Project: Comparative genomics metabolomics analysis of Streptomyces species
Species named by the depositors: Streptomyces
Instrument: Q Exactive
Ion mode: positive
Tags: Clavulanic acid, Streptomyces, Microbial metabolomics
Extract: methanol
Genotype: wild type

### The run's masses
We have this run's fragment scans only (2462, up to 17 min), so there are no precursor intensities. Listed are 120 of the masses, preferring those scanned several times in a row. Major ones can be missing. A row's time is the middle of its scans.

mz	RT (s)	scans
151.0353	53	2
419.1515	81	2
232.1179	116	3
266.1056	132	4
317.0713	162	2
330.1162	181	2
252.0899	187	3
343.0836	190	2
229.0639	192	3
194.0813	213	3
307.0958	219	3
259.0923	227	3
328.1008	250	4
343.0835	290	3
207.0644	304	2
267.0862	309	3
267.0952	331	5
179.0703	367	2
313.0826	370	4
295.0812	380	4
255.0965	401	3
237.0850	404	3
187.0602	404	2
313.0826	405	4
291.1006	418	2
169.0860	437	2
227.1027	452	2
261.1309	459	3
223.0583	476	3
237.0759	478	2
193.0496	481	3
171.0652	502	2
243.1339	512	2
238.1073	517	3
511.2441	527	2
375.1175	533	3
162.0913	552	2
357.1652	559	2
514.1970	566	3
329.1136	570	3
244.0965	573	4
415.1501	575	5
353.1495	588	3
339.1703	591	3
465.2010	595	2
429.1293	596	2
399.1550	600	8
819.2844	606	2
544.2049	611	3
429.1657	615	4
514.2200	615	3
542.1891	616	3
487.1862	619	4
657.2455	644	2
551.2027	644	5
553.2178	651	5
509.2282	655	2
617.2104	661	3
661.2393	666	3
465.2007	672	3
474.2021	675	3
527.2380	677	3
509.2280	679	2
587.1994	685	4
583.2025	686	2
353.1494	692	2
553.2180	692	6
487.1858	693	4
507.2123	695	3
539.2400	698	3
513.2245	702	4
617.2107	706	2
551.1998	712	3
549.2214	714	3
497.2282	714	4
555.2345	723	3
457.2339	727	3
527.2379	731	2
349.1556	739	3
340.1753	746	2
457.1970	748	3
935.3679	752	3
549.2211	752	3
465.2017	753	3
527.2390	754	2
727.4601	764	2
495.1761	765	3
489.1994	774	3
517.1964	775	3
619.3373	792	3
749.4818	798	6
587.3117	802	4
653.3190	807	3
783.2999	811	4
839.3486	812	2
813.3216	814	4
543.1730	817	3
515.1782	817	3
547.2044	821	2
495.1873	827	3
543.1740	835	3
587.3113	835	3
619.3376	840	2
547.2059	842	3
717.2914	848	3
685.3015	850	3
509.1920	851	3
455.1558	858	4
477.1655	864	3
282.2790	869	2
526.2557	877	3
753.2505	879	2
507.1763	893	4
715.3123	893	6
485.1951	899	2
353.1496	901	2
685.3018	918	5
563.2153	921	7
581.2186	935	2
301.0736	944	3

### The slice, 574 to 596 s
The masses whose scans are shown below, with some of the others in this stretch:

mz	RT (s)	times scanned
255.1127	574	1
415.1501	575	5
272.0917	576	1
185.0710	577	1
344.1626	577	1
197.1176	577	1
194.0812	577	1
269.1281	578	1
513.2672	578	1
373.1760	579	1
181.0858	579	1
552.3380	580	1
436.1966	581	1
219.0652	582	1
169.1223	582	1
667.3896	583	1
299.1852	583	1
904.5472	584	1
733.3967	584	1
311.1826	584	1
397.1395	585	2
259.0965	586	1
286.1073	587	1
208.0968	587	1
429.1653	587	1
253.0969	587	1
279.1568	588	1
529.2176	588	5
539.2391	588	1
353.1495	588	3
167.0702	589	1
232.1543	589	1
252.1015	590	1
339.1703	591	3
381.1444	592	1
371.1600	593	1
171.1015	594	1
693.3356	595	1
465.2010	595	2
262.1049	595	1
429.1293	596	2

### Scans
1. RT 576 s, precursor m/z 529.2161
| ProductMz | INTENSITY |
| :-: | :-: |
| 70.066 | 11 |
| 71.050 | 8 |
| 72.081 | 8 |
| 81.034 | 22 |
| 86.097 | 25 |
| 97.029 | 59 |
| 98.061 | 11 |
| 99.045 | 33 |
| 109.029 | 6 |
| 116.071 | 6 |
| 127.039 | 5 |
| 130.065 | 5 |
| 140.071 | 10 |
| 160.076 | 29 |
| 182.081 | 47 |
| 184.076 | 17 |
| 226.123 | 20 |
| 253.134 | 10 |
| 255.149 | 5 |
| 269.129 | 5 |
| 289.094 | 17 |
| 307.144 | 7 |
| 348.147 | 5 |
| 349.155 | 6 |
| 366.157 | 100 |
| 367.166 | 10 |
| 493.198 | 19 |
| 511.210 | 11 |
Small ions: 160.076 C10H10NO+, 99.045 C5H7O2+, 97.029 C5H5O2+, 86.097 C5H12N+, 81.034 C5H5O+.

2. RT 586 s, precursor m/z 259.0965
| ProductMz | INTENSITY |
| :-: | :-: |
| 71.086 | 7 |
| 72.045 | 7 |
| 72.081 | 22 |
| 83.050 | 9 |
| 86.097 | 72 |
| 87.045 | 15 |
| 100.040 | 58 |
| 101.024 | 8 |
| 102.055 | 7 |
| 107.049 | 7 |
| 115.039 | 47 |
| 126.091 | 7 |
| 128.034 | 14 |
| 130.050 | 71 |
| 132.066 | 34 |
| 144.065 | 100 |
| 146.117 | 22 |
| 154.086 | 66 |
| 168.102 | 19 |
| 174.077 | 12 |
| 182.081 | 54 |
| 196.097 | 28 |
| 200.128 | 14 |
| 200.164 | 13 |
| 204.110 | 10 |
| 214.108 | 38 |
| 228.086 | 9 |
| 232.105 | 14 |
Possibly a dimer of the ion at 130.050. Small ions: 154.086 C8H12NO2+, 115.039 C5H7O3+, 100.040 C4H6NO2+, 86.097 C5H12N+, 72.081 C4H10N+. Commonly read as 86.097 (leucine or isoleucine immonium), though other structures fit.

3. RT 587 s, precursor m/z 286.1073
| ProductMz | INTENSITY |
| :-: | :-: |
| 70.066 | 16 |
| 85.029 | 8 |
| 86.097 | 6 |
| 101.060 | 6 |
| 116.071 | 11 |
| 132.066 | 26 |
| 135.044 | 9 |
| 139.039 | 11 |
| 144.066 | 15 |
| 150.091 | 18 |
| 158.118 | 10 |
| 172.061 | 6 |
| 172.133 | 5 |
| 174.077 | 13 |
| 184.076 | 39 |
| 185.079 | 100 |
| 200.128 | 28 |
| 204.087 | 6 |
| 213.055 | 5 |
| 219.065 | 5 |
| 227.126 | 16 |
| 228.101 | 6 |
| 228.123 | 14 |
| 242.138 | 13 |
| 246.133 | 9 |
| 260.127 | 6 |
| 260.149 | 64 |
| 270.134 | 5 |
Small ions: 150.091 C9H12NO+, 139.039 C7H7O3+, 132.066 C5H10NO3+, 116.071 C5H10NO2+, 85.029 C4H5O2+.

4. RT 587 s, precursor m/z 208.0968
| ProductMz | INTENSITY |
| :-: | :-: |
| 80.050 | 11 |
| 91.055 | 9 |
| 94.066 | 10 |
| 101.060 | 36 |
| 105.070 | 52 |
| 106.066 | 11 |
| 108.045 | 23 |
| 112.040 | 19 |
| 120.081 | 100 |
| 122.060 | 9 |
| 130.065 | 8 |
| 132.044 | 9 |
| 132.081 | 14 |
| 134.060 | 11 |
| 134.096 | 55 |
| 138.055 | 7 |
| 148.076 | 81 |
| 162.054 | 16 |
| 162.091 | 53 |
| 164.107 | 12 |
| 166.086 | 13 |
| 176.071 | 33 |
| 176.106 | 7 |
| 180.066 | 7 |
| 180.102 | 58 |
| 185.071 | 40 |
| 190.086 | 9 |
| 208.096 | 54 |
Assigned ions: 180.102 C10H14NO2+, 148.076 C9H10NO+, 134.096 C9H12N+, 120.081 C8H10N+. Composition C11H14NO3+; not identified further.

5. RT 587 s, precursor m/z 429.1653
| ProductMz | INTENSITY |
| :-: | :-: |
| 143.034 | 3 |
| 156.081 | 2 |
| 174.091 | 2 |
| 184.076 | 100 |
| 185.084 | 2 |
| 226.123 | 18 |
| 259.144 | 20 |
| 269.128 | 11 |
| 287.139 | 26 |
Tentative formulas, best first: C22H25N2O7+ 0.83. If right, neutral C22H24N2O7, [M+H]+. If C22H25N2O7+: fragment formulas: 287.139 C16H19N2O3+, 259.144 C15H19N2O2+, 226.123 C15H16NO+, 184.076 C12H10NO+.

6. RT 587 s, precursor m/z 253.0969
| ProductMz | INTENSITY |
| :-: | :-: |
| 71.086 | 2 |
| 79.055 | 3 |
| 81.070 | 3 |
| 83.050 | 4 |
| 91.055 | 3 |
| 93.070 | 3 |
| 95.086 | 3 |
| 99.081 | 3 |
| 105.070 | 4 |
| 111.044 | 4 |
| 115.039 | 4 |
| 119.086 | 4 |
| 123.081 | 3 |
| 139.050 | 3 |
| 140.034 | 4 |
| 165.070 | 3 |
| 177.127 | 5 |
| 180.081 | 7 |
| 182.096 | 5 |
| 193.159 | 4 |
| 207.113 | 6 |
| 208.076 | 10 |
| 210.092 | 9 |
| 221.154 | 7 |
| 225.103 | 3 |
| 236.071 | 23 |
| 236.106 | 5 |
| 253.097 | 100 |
C15H13N2O2+; most likely C15H12N2O2 as [M+H]+. No structure assigned.
Structure candidates for C15H12N2O2 [M+H]+, most likely first:
- Oxcarbazepine, NC(=O)N1c2ccccc2CC(=O)c2ccccc21 (0.25)
- NC(=O)N1C2=CC3OC3C=C2C=Cc2ccccc21 (0.08)
- Carbamazepine-10,11-epoxide, NC(=O)N1c2ccccc2C2OC2c2ccccc21 (0.08)
- 2-Hydroxycarbamazepine, NC(=O)N1c2ccccc2C=Cc2cc(O)ccc21 (0.07)
- 4-hydroxybenzo[b][1]benzazepine-11-carboxamide, NC(=O)N1c2ccccc2C=Cc2c(O)cccc21 (0.06)
- something else (0.46)

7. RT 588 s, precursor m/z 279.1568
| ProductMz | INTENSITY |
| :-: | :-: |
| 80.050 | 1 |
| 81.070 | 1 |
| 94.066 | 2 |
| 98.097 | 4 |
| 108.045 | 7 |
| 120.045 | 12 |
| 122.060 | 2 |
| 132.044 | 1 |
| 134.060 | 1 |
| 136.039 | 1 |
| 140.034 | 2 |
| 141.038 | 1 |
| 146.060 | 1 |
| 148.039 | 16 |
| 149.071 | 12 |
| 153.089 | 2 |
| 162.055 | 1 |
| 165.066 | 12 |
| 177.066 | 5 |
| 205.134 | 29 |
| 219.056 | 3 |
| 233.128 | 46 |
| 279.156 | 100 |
Ion formula probably C14H24NaO4+. This scan alone may not settle the call. Much of the strong signal is not assigned to this ion.

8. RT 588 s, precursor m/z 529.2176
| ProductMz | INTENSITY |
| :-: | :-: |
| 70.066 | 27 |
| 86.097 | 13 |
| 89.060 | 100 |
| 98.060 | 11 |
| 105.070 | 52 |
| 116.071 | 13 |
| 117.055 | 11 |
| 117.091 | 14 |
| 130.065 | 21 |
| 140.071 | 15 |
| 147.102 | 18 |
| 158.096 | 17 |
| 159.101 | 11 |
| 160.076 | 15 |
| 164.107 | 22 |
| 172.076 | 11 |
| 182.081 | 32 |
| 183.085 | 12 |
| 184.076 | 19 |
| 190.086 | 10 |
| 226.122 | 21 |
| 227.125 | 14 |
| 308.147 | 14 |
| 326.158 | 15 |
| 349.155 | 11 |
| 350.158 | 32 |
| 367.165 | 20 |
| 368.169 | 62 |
Precursor loses C6H10O5 to 367.165, C6H12O6 to 349.155. Small ions: 164.107 C10H14NO+, 147.102 C7H15O3+, 130.065 C9H8N+, 105.070 C8H9+, 89.060 C4H9O2+. Commonly read as 130.065 (indole methylene), 89.060 (polyethylene glycol unit), though other structures fit.

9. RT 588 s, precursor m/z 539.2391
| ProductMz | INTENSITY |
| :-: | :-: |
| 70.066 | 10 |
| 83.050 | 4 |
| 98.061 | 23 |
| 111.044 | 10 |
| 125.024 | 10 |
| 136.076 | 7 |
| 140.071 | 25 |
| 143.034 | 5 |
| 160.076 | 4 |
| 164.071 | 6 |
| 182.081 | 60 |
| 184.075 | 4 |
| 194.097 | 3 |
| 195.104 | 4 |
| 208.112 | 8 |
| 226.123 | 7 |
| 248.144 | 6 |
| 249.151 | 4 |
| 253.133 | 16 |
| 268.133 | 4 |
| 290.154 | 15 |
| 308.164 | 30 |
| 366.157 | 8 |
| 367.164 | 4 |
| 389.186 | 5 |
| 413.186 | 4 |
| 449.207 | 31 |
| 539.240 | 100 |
Tentative formulas, best first: C29H35N2O8+ 0.61. If C29H35N2O8+: fragments: 449.207 C26H29N2O5+, 182.081 C9H12NO3+.

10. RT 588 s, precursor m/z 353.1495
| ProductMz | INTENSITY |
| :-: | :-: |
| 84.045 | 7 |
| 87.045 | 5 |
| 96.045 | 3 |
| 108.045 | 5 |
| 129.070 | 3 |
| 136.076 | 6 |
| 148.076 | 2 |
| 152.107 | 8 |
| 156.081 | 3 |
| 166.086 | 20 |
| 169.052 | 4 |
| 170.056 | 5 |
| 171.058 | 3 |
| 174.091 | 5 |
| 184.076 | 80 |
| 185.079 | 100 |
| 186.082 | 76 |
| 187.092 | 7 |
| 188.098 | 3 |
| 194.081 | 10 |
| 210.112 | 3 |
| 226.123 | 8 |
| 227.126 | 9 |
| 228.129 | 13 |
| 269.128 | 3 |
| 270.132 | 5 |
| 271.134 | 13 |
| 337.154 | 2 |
Small ions: 152.107 C9H14NO+, 136.076 C8H10NO+, 84.045 C4H6NO+.

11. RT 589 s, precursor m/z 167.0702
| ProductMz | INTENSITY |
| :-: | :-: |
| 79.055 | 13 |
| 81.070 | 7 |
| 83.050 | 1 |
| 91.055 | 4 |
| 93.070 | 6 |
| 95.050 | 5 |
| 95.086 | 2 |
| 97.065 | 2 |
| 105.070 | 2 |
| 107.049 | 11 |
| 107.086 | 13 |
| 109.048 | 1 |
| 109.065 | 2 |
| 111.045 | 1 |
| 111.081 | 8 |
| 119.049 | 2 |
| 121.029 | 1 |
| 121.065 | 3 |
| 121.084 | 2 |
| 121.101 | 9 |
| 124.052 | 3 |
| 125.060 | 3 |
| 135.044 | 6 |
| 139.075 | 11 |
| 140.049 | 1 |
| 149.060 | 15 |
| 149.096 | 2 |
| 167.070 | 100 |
Fragments: 149.060 C9H9O2+, 139.075 C8H11O2+, 79.055 C6H7+. C9H11O3+; most likely C9H10O3 as [M+H]+. No structure assigned.

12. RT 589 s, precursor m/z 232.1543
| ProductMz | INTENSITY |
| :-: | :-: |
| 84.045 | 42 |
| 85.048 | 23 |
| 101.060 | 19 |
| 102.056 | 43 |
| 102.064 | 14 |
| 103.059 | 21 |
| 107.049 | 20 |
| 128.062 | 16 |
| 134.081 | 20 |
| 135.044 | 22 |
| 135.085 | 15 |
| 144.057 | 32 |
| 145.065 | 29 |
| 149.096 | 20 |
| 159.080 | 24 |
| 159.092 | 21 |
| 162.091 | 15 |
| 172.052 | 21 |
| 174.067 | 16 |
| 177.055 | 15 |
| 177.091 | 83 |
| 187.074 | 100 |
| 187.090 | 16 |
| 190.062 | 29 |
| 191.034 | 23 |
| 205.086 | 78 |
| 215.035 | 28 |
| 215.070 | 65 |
Fragments: 149.096 C10H13O+, 134.081 C5H12NO3+, 107.049 C7H7O+, 102.056 C4H8NO2+, 101.060 C5H9O2+, 84.045 C4H6NO+. Ion formula probably C11H22NO4+. Much of the strong signal is not assigned to this ion.

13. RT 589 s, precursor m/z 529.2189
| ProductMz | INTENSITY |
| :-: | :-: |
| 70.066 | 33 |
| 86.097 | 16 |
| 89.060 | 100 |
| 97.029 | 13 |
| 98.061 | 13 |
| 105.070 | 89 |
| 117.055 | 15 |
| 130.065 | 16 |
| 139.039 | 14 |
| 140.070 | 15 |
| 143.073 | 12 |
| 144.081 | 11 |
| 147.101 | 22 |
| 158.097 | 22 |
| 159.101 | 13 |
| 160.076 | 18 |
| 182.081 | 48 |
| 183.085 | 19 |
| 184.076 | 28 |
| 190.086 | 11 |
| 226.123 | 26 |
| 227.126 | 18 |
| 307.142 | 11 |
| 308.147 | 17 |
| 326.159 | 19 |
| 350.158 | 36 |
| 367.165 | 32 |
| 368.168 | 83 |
Small ions: 158.097 C11H12N+, 147.101 C7H15O3+, 130.065 C9H8N+, 105.070 C8H9+, 89.060 C4H9O2+. Commonly read as 130.065 (indole methylene), 89.060 (polyethylene glycol unit), though other structures fit. Tentative formulas, best first: C28H37N2O4S2+ 0.11.

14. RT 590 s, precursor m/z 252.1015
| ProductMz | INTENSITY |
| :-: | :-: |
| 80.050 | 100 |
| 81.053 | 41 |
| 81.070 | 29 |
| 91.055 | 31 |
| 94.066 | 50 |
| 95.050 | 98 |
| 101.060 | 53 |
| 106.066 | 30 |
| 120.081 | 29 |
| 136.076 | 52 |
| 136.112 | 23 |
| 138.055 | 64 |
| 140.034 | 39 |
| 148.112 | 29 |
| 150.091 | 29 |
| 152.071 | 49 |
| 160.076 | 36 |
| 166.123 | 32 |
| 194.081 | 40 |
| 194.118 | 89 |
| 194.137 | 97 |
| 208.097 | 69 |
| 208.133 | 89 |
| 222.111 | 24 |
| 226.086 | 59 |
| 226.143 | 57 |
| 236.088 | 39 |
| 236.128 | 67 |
Small ions: 136.076 C8H10NO+, 101.060 C5H9O2+, 95.050 C6H7O+, 94.066 C6H8N+, 80.050 C5H6N+. Commonly read as 136.076 (tyrosine immonium), though other structures fit.

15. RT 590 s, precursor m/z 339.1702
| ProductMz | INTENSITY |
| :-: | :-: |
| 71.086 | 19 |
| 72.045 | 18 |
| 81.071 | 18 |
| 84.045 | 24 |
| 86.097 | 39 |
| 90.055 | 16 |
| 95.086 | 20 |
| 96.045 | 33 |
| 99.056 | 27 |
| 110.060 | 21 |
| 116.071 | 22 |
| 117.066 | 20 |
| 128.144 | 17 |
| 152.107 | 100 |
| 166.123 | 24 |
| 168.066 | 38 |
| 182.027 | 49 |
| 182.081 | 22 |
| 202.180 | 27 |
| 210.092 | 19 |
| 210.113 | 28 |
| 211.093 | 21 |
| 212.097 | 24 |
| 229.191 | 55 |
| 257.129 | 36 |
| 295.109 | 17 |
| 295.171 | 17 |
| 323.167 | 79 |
Ion formula probably C20H23N2O3+. Another ion of the same compound would help confirm this.

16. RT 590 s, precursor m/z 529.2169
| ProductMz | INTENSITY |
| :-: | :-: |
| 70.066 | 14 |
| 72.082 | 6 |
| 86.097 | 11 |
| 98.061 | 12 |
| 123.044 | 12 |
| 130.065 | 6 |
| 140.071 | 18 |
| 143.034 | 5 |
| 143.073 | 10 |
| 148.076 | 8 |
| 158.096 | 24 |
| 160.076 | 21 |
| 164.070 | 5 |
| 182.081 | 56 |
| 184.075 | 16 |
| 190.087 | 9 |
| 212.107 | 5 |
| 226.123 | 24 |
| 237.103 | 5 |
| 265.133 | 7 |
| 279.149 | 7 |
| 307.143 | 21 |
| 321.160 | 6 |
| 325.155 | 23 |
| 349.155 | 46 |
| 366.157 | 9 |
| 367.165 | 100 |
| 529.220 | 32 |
Precursor loses C6H10O5 to 367.165, C6H12O6 to 349.155. Small ions: 160.076 C10H10NO+, 158.096 C11H12N+, 140.071 C7H10NO2+, 123.044 C7H7O2+, 98.061 C5H8NO+.

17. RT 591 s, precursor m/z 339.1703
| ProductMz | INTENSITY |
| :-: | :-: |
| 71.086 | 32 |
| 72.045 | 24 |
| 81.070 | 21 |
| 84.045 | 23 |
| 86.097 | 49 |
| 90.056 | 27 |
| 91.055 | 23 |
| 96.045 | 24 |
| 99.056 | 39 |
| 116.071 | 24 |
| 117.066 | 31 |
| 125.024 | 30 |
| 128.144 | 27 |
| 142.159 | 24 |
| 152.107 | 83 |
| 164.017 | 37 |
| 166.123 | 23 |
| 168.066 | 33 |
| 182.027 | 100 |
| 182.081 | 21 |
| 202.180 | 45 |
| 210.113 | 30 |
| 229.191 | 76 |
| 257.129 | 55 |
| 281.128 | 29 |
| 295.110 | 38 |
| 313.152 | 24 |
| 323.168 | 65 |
Ion formula probably C20H23N2O3+. Another ion of the same compound would help confirm this.

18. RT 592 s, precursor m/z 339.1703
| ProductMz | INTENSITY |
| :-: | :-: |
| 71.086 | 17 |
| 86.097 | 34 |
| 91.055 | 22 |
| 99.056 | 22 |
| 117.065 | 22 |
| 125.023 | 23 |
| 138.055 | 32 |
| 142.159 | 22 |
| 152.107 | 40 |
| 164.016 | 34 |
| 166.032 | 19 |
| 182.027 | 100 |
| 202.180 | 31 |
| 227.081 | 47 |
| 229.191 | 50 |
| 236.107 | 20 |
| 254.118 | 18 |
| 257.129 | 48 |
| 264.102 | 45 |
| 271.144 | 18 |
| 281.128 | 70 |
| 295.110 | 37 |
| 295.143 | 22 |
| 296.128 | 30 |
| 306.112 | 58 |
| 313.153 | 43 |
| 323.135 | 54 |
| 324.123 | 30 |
Small ions: 152.107 C9H14NO+, 142.159 C9H20N+, 138.055 C7H8NO2+, 125.023 C6H5O3+, 86.097 C5H12N+. Commonly read as 86.097 (leucine or isoleucine immonium), though other structures fit.

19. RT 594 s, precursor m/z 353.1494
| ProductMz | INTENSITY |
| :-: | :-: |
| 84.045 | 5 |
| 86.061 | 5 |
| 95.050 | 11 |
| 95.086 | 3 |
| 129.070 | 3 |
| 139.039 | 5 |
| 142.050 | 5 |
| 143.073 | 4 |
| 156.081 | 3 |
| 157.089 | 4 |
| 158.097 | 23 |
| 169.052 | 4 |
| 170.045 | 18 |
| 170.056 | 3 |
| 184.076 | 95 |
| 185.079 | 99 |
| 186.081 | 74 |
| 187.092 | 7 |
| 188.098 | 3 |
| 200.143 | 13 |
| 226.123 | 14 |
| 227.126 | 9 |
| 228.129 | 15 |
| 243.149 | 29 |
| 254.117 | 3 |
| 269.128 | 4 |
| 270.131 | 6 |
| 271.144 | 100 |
Small ions: 158.097 C11H12N+, 142.050 C6H8NO3+, 95.050 C6H7O+, 86.061 C4H8NO+, 84.045 C4H6NO+.

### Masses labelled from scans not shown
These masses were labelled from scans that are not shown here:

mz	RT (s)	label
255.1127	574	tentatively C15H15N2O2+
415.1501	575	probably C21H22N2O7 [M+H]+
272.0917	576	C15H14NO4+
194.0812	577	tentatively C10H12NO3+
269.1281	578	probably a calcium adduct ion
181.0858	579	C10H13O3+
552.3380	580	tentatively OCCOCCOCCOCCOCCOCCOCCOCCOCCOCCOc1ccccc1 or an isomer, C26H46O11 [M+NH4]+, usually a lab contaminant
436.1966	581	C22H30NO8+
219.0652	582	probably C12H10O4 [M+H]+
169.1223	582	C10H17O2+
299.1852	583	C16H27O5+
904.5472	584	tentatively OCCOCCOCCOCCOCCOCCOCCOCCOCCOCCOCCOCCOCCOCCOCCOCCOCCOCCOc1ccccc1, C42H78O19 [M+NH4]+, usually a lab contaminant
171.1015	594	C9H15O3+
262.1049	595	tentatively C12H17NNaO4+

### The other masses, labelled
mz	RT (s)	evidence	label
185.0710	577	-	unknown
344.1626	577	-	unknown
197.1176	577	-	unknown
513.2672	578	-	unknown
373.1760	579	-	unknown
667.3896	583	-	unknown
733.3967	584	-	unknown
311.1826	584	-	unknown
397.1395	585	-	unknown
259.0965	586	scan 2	unknown
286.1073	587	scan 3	unknown
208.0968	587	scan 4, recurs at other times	C11H14NO3+ (perhaps background, or a peak's tail)
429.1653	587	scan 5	unknown
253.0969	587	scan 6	probably C15H12N2O2 [M+H]+
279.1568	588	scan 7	tentatively C14H24NaO4+ (the spectrum may be mixed)
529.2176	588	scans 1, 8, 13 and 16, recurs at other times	unknown (perhaps background, or a peak's tail)
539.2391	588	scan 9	unknown
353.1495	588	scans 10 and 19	unknown
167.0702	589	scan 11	probably C9H10O3 [M+H]+
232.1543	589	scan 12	tentatively C11H22NO4+ (the spectrum may be mixed)
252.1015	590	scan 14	unknown
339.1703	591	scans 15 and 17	tentatively C20H23N2O3+
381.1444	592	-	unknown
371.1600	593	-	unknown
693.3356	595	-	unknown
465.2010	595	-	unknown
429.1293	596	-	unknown